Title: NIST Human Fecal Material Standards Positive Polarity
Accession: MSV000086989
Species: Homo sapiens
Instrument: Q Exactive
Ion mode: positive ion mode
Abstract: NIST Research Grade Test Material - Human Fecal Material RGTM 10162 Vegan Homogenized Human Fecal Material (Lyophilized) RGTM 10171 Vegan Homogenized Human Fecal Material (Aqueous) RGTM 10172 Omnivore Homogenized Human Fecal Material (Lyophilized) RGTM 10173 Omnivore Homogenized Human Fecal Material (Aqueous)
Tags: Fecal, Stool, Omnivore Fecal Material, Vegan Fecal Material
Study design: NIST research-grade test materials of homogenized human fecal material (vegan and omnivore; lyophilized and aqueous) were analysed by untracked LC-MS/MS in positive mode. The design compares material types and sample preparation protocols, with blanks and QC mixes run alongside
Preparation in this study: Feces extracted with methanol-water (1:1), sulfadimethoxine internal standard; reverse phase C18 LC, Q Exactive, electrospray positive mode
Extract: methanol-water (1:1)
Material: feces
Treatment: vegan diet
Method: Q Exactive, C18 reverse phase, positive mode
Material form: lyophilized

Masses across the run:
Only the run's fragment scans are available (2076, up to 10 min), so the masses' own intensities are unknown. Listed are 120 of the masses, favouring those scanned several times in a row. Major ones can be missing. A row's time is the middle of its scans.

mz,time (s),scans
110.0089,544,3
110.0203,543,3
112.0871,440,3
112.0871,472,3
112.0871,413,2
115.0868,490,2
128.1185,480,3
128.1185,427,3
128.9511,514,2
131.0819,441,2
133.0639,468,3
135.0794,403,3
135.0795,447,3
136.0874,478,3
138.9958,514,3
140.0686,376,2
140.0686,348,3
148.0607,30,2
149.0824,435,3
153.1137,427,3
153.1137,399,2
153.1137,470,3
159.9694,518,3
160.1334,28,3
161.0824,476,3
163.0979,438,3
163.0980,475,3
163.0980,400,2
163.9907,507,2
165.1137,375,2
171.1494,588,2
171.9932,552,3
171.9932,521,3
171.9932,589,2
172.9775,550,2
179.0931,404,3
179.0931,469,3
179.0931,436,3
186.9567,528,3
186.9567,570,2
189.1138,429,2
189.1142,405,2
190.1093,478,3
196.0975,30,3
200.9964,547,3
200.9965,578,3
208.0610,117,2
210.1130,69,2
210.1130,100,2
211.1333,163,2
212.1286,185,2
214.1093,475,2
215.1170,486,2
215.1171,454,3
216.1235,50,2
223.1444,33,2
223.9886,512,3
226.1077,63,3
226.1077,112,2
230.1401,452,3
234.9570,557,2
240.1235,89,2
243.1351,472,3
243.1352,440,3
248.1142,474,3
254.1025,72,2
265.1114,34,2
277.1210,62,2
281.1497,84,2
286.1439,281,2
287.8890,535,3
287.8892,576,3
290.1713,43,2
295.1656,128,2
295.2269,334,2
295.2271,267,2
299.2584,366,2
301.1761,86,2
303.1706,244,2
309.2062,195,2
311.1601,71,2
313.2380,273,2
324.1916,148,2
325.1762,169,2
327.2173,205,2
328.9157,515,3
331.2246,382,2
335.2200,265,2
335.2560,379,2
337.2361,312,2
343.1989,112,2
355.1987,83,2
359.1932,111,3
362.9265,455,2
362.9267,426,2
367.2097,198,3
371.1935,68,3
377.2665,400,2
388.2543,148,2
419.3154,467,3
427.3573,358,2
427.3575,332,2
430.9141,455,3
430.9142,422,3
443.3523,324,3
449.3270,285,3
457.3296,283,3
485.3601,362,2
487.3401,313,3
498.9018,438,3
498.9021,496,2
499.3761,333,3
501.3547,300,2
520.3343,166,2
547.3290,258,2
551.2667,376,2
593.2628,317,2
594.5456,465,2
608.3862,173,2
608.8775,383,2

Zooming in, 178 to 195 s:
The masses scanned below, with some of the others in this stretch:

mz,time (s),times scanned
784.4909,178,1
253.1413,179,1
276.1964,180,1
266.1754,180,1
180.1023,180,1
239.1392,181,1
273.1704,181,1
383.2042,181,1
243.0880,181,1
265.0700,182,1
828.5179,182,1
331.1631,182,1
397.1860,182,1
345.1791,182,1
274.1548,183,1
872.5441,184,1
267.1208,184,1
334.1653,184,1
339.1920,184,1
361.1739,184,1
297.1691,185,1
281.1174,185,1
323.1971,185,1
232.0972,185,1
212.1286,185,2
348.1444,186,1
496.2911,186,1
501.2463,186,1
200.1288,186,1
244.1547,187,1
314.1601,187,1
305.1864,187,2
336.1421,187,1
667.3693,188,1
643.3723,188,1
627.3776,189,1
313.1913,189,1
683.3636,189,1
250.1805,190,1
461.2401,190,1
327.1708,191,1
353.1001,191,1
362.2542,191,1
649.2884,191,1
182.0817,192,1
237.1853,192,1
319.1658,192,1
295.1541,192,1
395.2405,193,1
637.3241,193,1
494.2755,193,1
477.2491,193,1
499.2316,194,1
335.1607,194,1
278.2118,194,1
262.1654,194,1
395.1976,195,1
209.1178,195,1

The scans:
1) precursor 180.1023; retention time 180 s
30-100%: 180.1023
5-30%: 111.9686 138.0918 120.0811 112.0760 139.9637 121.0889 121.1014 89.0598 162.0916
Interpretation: The ion is C10H14NO2+. May be an in-source fragment. Confidence 1.00.
Assigned peaks: 180.1023 C10H14NO2+ precursor | 162.0916 C10H12NO+ (H2O lost) | 138.0918 C8H12NO+ (C2H2O lost) | 121.1014 C9H13+ (CHNO2 lost) | 121.0889 C8H11N+• | 120.0811 C8H10N+ (C2H4O2 lost) | 112.0760 C6H10NO+ (C4H4O lost)

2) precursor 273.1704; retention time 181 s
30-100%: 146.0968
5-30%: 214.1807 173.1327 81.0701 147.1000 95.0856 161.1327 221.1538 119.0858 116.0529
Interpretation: Small ions: 146.0968 C10H12N+, 95.0856 C7H11+, 81.0701 C6H9+.

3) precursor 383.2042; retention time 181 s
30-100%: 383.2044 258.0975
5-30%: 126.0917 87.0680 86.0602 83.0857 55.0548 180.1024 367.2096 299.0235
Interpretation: Small ions: 126.0917 C7H12NO+, 86.0602 C4H8NO+, 83.0857 C6H11+, 55.0548 C4H7+.

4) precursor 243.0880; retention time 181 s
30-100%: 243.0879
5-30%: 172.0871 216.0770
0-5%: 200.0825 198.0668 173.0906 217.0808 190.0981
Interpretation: Neutral formula C12H10N4O2 ([M+H]+); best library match lumichrome, SMILES Cc1cc2nc3[nH]c(=O)[nH]c(=O)c3nc2cc1C.
Assigned peaks: 243.0879 C12H11N4O2+ precursor | 216.0770 C11H10N3O2+ (HCN lost) | 200.0825 C11H10N3O+ (HNCO lost) | 198.0668 C11H8N3O+ (CH3NO lost) | 172.0871 C10H10N3+ (C2HNO2 lost)

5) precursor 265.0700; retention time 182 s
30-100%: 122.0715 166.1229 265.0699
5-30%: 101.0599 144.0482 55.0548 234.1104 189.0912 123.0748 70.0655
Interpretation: Comes out with scan 4, and together they fit one molecule, C12H10N4O2, as [M+H]+ there and [M+Na]+ here. So this ion is probably C12H10N4NaO2+.

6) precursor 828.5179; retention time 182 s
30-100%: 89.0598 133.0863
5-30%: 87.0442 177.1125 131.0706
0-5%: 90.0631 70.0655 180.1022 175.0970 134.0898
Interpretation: Likely OCCOCCOCCOCCOCCOCCOCCOCCOCCOCCOCCOCCOCCOCCOCCOCCOCCOCCO (C36H74O19, [M+NH4]+). Confidence 0.70. Likely class: Organooxygen compounds.
Assigned peaks: 177.1125 C8H17O4+ (*CCOCCOCCOCCO) | 133.0863 C6H13O3+ (*CCOCCOCCO) | 131.0706 C6H11O3+ | 89.0598 C4H9O2+ (*CCOCCO) | 87.0442 C4H7O2+
Structure candidates for C36H74O19 [M+NH4]+, most likely first: 0.70 OCCOCCOCCOCCOCCOCCOCCOCCOCCOCCOCCOCCOCCOCCOCCOCCOCCOCCO | 0.30 none of these

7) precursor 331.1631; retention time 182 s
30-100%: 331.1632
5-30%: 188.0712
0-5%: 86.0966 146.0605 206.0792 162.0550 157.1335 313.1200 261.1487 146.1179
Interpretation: Tentative composition C16H24N2NaO4+. A better scan would help confirm this. Confidence 0.75.
Assigned peaks: 331.1632 C16H24N2NaO4+ precursor | 261.1487 C16H21O3+ (H3N2NaO lost) | 206.0792 C9H13NNaO3+ | 188.0712 C11H10NO2+ | 162.0550 C9H8NO2+ | 157.1335 C8H17N2O+ | 146.1179 C7H16NO2+ | 146.0605 C9H8NO+ | 86.0966 C5H12N+

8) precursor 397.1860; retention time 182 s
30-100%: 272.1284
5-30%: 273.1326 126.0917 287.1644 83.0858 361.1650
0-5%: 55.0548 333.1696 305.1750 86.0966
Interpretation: The ion is C20H29O8+. A better scan would help confirm this. Some main peaks are unassigned, so the spectrum may be mixed.

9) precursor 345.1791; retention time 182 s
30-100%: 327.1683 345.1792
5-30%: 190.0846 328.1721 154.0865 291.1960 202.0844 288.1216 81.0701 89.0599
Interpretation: Ranked ion formulas (unconfirmed): C17H26N2NaO4+ 0.15. Neutral losses: H2O to 327.1683. Small ions: 154.0865 C8H12NO2+, 89.0599 C4H9O2+, 81.0701 C6H9+.

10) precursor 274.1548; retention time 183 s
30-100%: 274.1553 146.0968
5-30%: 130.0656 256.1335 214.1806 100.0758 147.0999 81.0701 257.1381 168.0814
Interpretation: Small ions: 168.0814 C12H10N+, 146.0968 C10H12N+, 130.0656 C9H8N+, 100.0758 C5H10NO+, 81.0701 C6H9+. Commonly read as 130.0656 (indole methylene), though other structures fit.

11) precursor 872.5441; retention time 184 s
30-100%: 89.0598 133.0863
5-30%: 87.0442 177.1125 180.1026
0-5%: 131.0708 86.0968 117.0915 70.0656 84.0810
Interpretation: Likely OCCOCCOCCOCCOCCOCCOCCOCCOCCOCCOCCOCCOCCOCCOCCOCCOCCOCCOCCO (C38H78O20, [M+NH4]+). Confidence 0.72. Likely class: Organooxygen compounds.
Assigned peaks: 180.1026 C10H14NO2+ | 177.1125 C8H17O4+ (*CCOCCOCCOCCO) | 133.0863 C6H13O3+ (*CCOCCOCCO) | 131.0708 C6H11O3+ | 117.0915 C6H13O2+ | 89.0598 C4H9O2+ (*CCOCCO) | 87.0442 C4H7O2+
Structure candidates for C38H78O20 [M+NH4]+, most likely first: 0.72 OCCOCCOCCOCCOCCOCCOCCOCCOCCOCCOCCOCCOCCOCCOCCOCCOCCOCCOCCO | 0.28 none of these

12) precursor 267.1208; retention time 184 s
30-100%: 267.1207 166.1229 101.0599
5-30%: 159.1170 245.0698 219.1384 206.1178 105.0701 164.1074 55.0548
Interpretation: The ion is C12H20NaO5+. Another ion of the same compound would help confirm this.

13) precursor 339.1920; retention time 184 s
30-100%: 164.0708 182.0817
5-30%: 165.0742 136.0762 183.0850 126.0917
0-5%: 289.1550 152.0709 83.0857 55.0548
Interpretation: Tentative composition C17H27N2O5+. Another ion of the same compound would help confirm this. Confidence 0.64.
Assigned peaks: 289.1550 C16H21N2O3+ | 182.0817 C9H12NO3+ | 164.0708 C9H10NO2+ | 136.0762 C8H10NO+ | 126.0917 C7H12NO+

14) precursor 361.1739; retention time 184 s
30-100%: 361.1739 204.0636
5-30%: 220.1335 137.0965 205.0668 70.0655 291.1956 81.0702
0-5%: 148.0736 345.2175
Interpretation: Tentative composition C17H26N2NaO5+. Another ion of the same compound would help confirm this. Confidence 0.78.
Assigned peaks: 361.1739 C17H26N2NaO5+ precursor | 220.1335 C13H18NO2+ | 204.0636 C9H11NNaO3+ | 148.0736 C7H11NNaO+ | 137.0965 C9H13O+ | 81.0702 C6H9+ | 70.0655 C4H8N+

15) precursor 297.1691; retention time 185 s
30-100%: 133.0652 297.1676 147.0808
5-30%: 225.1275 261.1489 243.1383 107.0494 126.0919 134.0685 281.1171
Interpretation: Neutral losses: 2 H2O to 261.1489, 3 H2O to 243.1383. Small ions: 126.0919 C7H12NO+, 107.0494 C7H7O+.

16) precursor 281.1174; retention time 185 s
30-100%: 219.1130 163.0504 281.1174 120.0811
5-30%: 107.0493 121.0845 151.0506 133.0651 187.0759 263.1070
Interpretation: Neutral losses: H2O to 263.1070. Small ions: 120.0811 C8H10N+, 107.0493 C7H7O+. Commonly read as 120.0811 (phenylalanine immonium), though other structures fit.

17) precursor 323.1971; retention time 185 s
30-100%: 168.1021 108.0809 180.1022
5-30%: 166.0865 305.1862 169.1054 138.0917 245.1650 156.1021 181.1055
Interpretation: Tentative composition C17H27N2O4+. Confidence 0.64.
Assigned peaks: 305.1862 C17H25N2O3+ (H2O lost) | 245.1650 C15H21N2O+ (C2H6O3 lost) | 180.1022 C10H14NO2+ | 168.1021 C9H14NO2+ | 166.0865 C9H12NO2+ | 156.1021 C8H14NO2+ | 138.0917 C8H12NO+ | 108.0809 C7H10N+

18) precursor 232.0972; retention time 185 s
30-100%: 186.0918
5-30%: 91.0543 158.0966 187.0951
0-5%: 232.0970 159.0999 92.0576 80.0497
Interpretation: Likely formula C13H13NO3 ([M+H]+, ion C13H14NO3+). Confidence 0.89.
Assigned peaks: 232.0970 C13H14NO3+ precursor | 186.0918 C12H12NO+ (CH2O2 lost) | 158.0966 C11H12N+ (C2H2O3 lost) | 91.0543 C7H7+

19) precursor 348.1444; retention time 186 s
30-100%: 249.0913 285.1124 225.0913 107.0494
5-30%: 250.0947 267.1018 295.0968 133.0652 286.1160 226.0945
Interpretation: Likely formula C18H18O6 ([M+NH4]+, ion C18H22NO6+). Confidence 0.97.
Assigned peaks: 295.0968 C18H15O4+ (2 H2O + NH3 lost) | 285.1124 C17H17O4+ (CH5NO2 lost) | 267.1018 C17H15O3+ | 249.0913 C17H13O2+ | 225.0913 C15H13O2+ | 133.0652 C9H9O+ | 107.0494 C7H7O+

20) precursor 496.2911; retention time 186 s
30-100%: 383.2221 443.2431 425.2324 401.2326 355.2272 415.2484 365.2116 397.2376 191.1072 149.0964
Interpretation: The ion is C26H42NO8+. Confidence 0.98.
Assigned peaks: 443.2431 C26H35O6+ (2 H2O + NH3 lost) | 425.2324 C26H33O5+ | 415.2484 C25H35O5+ | 401.2326 C24H33O5+ | 397.2376 C25H33O4+ | 383.2221 C24H31O4+ | 365.2116 C24H29O3+ | 355.2272 C23H31O3+ | 191.1072 C12H15O2+ | 149.0964 C10H13O+

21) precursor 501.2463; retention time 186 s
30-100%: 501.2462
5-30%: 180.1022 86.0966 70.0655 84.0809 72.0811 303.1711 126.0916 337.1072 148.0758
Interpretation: Small ions: 126.0916 C7H12NO+, 86.0966 C5H12N+, 84.0809 C5H10N+, 72.0811 C4H10N+, 70.0655 C4H8N+. Commonly read as 86.0966 (leucine or isoleucine immonium), 84.0809 (lysine or pipecolate immonium), 70.0655 (proline immonium), though other structures fit.

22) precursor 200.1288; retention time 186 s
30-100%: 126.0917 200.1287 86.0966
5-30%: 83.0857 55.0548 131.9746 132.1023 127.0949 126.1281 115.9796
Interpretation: The ion is C10H18NO3+. Confidence 0.97.
Assigned peaks: 200.1287 C10H18NO3+ precursor | 132.1023 C6H14NO2+ (C4H4O lost) | 126.1281 C8H16N+ (C2H2O3 lost) | 126.0917 C7H12NO+ (C3H6O2 lost) | 86.0966 C5H12N+ | 83.0857 C6H11+ | 55.0548 C4H7+

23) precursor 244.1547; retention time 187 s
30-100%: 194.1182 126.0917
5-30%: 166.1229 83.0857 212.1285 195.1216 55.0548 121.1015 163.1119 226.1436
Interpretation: The ion is C12H22NO4+. Confidence 0.99.
Assigned peaks: 226.1436 C12H20NO3+ (H2O lost) | 212.1285 C11H18NO3+ (CH4O lost) | 194.1182 C11H16NO2+ | 166.1229 C10H16NO+ (C2H6O3 lost) | 163.1119 C11H15O+ | 126.0917 C7H12NO+ | 121.1015 C9H13+ | 83.0857 C6H11+ | 55.0548 C4H7+

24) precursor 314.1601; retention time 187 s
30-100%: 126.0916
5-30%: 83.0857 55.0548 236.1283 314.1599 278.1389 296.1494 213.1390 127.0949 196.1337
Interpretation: The ion is C15H24NO6+. Confidence 0.97. Likely class: Carboxylic acids and derivatives.
Assigned peaks: 314.1599 C15H24NO6+ precursor | 296.1494 C15H22NO5+ (H2O lost) | 278.1389 C15H20NO4+ (2 H2O lost) | 236.1283 C13H18NO3+ (C2H6O3 lost) | 196.1337 C11H18NO2+ | 126.0916 C7H12NO+ | 83.0857 C6H11+ | 55.0548 C4H7+

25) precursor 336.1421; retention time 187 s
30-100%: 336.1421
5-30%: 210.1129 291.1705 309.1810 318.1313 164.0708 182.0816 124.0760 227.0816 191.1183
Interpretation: The ion is C15H23NNaO6+. Another ion of the same compound would help confirm this. Confidence 0.95.
Assigned peaks: 336.1421 C15H23NNaO6+ precursor | 318.1313 C15H21NNaO5+ (H2O lost) | 210.1129 C11H16NO3+ | 182.0816 C9H12NO3+ | 164.0708 C9H10NO2+ | 124.0760 C7H10NO+

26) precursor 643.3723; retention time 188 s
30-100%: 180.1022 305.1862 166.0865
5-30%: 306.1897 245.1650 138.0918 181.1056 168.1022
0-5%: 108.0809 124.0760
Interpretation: Small ions: 168.1022 C9H14NO2+, 166.0865 C9H12NO2+, 138.0918 C8H12NO+.

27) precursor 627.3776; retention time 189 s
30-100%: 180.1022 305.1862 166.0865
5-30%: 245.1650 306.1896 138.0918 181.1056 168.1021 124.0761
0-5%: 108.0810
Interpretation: Small ions: 166.0865 C9H12NO2+, 138.0918 C8H12NO+, 124.0761 C7H10NO+.

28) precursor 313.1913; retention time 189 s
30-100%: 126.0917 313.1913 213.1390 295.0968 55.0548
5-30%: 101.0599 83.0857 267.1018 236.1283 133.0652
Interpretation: Small ions: 126.0917 C7H12NO+, 101.0599 C5H9O2+, 83.0857 C6H11+, 55.0548 C4H7+.

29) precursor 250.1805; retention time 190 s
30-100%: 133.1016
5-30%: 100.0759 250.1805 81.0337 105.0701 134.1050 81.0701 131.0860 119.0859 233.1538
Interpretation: The ion is C15H24NO2+. Confidence 1.00.
Assigned peaks: 250.1805 C15H24NO2+ precursor | 233.1538 C15H21O2+ (NH3 lost) | 133.1016 C10H13+ | 131.0860 C10H11+ | 119.0859 C9H11+ | 105.0701 C8H9+ | 81.0701 C6H9+ | 81.0337 C5H5O+

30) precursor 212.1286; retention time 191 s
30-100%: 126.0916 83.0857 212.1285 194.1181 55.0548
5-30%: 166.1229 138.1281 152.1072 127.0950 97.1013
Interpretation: The ion is C11H18NO3+. Confidence 1.00.
Assigned peaks: 212.1285 C11H18NO3+ precursor | 194.1181 C11H16NO2+ (H2O lost) | 166.1229 C10H16NO+ (CH2O2 lost) | 152.1072 C9H14NO+ (C2H4O2 lost) | 138.1281 C9H16N+ (C2H2O3 lost) | 126.0916 C7H12NO+ (C4H6O2 lost) | 97.1013 C7H13+ | 83.0857 C6H11+ | 55.0548 C4H7+

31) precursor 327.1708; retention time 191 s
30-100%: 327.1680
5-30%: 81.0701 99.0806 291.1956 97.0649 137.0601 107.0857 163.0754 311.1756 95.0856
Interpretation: Neutral losses: HCl to 291.1956. Small ions: 137.0601 C8H9O2+, 107.0857 C8H11+, 99.0806 C6H11O+, 97.0649 C6H9O+, 95.0856 C7H11+, 81.0701 C6H9+.

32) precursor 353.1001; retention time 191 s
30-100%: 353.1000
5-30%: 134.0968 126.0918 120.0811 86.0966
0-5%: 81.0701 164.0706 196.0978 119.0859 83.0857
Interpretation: Ranked ion formulas (unconfirmed): C16H21N2O3S2+ 0.11. Small ions: 134.0968 C9H12N+, 126.0918 C7H12NO+, 120.0811 C8H10N+, 119.0859 C9H11+, 86.0966 C5H12N+, 83.0857 C6H11+, 81.0701 C6H9+. Commonly read as 120.0811 (phenylalanine immonium), 86.0966 (leucine or isoleucine immonium), though other structures fit.

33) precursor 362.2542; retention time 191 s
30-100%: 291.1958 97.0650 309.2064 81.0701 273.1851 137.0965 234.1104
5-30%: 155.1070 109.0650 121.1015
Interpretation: Likely formula C18H32O6 ([M+NH4]+, ion C18H36NO6+). Confidence 0.97.
Assigned peaks: 309.2064 C18H29O4+ (2 H2O + NH3 lost) | 291.1958 C18H27O3+ | 273.1851 C18H25O2+ | 155.1070 C9H15O2+ | 137.0965 C9H13O+ | 121.1015 C9H13+ | 109.0650 C7H9O+ | 97.0650 C6H9O+ | 81.0701 C6H9+
Structure candidates for C18H32O6 [M+NH4]+, most likely first: 0.13 delta14-10-PhytoF, CCC(O)C=CC1OC(C(O)CCCCCCCC(=O)O)CC1O | 0.09 delta14-9-PhytoF, CCC(O)C=CC(O)C1CC(O)C(CCCCCCCC(=O)O)O1 | 0.04 delta10-13-PhytoF, CCC1OC(C(O)C=CC(O)CCCCCCCC(=O)O)CC1O | 0.04 FA 18:2+4O, CCC(O)C1CC(O)C(C=CC(O)CCCCCCCC(=O)O)O1 | 0.70 none of these

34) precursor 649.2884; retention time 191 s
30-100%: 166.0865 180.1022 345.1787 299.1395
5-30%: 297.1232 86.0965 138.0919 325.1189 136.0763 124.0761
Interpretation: Likely formula C34H40N4O9 ([M+H]+, ion C34H41N4O9+). Confidence 0.80.
Assigned peaks: 345.1787 C16H27NO7+• | 325.1189 C18H17N2O4+ | 299.1395 C17H19N2O3+ | 297.1232 C17H17N2O3+ | 180.1022 C10H14NO2+ | 166.0865 C9H12NO2+ | 138.0919 C8H12NO+ | 136.0763 C8H10NO+ | 124.0761 C7H10NO+ | 86.0965 C5H12N+
Structure candidates for C34H40N4O9 [M+H]+, most likely first: 0.15 CC1=C(CCO)C(=O)NC1Cc1[nH]c(C2c3[nH]c(Cc4[nH]c(C=O)c(C)c4CCO)c(C)c3C(=O)C2C(=O)O)c(CCC(=O)O)c1C (in silico) | 0.03 CCc1c(Cc2[nH]c3c(c2C)C(=O)C(C(=O)O)C3c2[nH]c(CC3NC(=O)C(C(O)CO)=C3C)c(C)c2CCC(=O)O)[nH]c(C=O)c1C (in silico) | 0.82 none of these

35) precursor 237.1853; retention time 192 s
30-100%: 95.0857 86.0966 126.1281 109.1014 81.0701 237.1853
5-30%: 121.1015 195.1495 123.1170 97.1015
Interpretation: Small ions: 123.1170 C9H15+, 121.1015 C9H13+, 109.1014 C8H13+, 97.1015 C7H13+, 95.0857 C7H11+, 86.0966 C5H12N+, 81.0701 C6H9+. Commonly read as 86.0966 (leucine or isoleucine immonium), though other structures fit.

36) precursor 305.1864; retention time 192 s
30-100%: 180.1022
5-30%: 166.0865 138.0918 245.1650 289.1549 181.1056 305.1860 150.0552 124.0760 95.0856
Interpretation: The ion is C17H25N2O3+. Confidence 0.98.
Assigned peaks: 305.1860 C17H25N2O3+ precursor | 289.1549 C16H21N2O3+ (CH4 lost) | 245.1650 C15H21N2O+ (C2H4O2 lost) | 180.1022 C10H14NO2+ | 166.0865 C9H12NO2+ | 150.0552 C8H8NO2+ | 138.0918 C8H12NO+ | 124.0760 C7H10NO+ | 95.0856 C7H11+

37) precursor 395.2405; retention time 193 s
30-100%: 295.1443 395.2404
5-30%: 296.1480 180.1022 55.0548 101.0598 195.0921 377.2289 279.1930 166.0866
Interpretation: Small ions: 166.0866 C9H12NO2+, 101.0598 C5H9O2+, 55.0548 C4H7+.

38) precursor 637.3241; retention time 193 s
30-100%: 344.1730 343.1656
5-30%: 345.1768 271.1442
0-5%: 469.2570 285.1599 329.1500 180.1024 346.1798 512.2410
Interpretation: Likely formula C17H22N2O4 ([2M+H]+, ion C34H45N4O8+). Another ion of the same compound would help confirm this. Confidence 0.83.
Assigned peaks: 344.1730 C19H24N2O4+• | 343.1656 C19H23N2O4+ | 271.1442 C16H19N2O2+

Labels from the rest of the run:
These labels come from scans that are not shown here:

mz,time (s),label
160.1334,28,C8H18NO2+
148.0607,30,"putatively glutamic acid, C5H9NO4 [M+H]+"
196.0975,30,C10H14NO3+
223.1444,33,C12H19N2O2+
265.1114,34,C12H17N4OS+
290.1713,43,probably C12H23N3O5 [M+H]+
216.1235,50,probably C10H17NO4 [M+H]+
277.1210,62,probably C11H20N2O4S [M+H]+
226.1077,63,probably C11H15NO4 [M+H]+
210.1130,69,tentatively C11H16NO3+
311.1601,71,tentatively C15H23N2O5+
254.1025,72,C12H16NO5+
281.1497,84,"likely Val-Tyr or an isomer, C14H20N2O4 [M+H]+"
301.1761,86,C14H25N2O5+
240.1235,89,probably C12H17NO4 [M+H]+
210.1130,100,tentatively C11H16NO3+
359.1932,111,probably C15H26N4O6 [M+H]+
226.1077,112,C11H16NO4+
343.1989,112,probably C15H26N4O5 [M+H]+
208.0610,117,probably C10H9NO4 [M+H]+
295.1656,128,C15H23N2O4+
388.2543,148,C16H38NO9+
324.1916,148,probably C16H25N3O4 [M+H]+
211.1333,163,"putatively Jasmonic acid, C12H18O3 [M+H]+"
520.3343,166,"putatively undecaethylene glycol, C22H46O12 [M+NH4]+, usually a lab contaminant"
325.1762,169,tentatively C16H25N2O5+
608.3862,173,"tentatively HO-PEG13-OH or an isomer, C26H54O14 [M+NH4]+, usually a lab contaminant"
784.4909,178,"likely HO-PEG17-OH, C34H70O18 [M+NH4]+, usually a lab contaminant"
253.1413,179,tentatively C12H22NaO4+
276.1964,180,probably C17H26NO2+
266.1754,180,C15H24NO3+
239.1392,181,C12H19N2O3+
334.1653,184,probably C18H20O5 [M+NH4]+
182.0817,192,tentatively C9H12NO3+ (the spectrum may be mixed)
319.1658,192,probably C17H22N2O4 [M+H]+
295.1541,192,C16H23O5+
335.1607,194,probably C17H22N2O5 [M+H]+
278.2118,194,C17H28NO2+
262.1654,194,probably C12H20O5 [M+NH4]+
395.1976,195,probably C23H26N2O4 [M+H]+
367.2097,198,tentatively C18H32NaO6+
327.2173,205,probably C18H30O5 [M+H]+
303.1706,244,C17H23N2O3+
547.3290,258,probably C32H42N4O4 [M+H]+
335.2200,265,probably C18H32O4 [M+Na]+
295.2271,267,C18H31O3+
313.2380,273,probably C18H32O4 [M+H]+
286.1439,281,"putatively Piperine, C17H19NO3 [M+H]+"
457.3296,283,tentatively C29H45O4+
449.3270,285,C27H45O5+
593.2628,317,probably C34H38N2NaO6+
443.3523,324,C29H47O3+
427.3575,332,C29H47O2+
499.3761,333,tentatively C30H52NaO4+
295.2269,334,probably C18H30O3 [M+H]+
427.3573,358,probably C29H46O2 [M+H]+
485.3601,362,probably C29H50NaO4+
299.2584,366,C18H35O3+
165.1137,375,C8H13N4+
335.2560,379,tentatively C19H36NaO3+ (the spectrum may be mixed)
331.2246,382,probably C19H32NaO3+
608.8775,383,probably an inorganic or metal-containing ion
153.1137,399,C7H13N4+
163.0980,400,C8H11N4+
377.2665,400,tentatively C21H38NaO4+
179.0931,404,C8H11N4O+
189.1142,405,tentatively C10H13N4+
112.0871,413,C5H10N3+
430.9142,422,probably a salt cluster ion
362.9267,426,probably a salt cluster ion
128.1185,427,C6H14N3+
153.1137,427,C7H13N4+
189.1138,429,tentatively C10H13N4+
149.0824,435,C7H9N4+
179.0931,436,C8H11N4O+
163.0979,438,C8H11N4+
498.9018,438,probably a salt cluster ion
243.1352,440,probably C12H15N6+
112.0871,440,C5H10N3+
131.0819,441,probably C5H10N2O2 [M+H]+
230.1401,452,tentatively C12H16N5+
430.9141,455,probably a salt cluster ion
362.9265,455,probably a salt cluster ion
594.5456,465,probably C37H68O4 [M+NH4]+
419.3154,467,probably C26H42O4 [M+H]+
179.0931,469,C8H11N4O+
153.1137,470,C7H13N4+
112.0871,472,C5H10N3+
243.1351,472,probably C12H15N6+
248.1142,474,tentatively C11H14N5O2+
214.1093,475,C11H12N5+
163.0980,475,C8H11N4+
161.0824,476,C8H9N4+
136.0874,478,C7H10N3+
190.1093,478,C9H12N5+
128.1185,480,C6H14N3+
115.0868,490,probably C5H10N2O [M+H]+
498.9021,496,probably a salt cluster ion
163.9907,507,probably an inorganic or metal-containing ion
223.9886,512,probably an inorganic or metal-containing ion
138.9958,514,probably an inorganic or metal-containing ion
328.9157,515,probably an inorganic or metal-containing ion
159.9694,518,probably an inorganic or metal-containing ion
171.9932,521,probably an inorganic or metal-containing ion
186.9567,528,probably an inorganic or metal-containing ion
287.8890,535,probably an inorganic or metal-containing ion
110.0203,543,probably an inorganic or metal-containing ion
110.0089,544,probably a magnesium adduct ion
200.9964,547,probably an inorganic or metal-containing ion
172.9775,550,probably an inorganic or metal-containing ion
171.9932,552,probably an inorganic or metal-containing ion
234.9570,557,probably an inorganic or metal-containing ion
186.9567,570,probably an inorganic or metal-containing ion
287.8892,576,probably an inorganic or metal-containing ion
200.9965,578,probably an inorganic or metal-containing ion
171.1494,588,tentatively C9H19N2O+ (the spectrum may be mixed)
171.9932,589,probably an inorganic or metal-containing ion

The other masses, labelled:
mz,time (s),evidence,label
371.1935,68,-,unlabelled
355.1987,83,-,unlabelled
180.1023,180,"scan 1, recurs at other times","C10H14NO2+ (perhaps background, or a peak's tail)"
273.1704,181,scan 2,unlabelled
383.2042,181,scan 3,unlabelled
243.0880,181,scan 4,"putatively lumichrome, C12H10N4O2 [M+H]+"
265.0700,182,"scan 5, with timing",probably [M+Na]+ of the molecule that gives 243.0880 (putatively lumichrome)
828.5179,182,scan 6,"likely OCCOCCOCCOCCOCCOCCOCCOCCOCCOCCOCCOCCOCCOCCOCCOCCOCCOCCO, C36H74O19 [M+NH4]+, usually a lab contaminant"
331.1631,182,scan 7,tentatively C16H24N2NaO4+
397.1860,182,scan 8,probably C20H29O8+ (the spectrum may be mixed)
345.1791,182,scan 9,unlabelled
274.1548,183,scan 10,unlabelled
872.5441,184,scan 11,"likely OCCOCCOCCOCCOCCOCCOCCOCCOCCOCCOCCOCCOCCOCCOCCOCCOCCOCCOCCO, C38H78O20 [M+NH4]+, usually a lab contaminant"
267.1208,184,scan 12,probably C12H20NaO5+
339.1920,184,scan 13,tentatively C17H27N2O5+
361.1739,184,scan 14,tentatively C17H26N2NaO5+
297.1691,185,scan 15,unlabelled
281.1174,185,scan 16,unlabelled
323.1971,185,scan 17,tentatively C17H27N2O4+
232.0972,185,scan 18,probably C13H13NO3 [M+H]+
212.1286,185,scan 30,C11H18NO3+
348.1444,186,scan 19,probably C18H18O6 [M+NH4]+
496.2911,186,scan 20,C26H42NO8+
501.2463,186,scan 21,unlabelled
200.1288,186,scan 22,C10H18NO3+
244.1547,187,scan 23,C12H22NO4+
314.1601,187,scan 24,C15H24NO6+
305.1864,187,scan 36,C17H25N2O3+
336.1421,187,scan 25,probably C15H23NNaO6+
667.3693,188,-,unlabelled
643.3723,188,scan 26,unlabelled
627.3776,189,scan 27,unlabelled
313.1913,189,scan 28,unlabelled
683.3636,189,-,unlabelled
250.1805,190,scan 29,C15H24NO2+
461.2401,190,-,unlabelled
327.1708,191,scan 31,unlabelled
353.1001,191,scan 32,unlabelled
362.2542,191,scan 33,probably C18H32O6 [M+NH4]+
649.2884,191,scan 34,probably C34H40N4O9 [M+H]+
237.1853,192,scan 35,unlabelled
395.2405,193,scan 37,unlabelled
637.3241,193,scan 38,probably C17H22N2O4 [2M+H]+
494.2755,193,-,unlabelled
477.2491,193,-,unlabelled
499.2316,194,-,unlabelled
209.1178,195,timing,probably [M+H-2H2O]+ of the molecule that gives 262.1654 (C12H20O5)
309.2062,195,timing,probably [M+H-2H2O]+ of the molecule that gives 362.2542 (C18H32O6)
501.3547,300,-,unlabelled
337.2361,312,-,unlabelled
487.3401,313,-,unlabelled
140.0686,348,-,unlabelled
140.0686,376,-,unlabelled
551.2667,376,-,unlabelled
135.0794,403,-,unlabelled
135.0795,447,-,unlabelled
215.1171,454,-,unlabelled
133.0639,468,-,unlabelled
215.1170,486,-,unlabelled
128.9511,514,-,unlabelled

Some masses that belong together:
- At 181 s, 2 masses probably come from one molecule, putatively lumichrome (C12H10N4O2): 243.0880 [M+H]+ and 265.0700 [M+Na]+.
- At 191 s, 2 masses probably come from one molecule, C18H32O6: 362.2542 [M+NH4]+ and 309.2062 [M+H-2H2O]+.
- At 194 s, 2 masses probably come from one molecule, C12H20O5: 262.1654 [M+NH4]+ and 209.1178 [M+H-2H2O]+.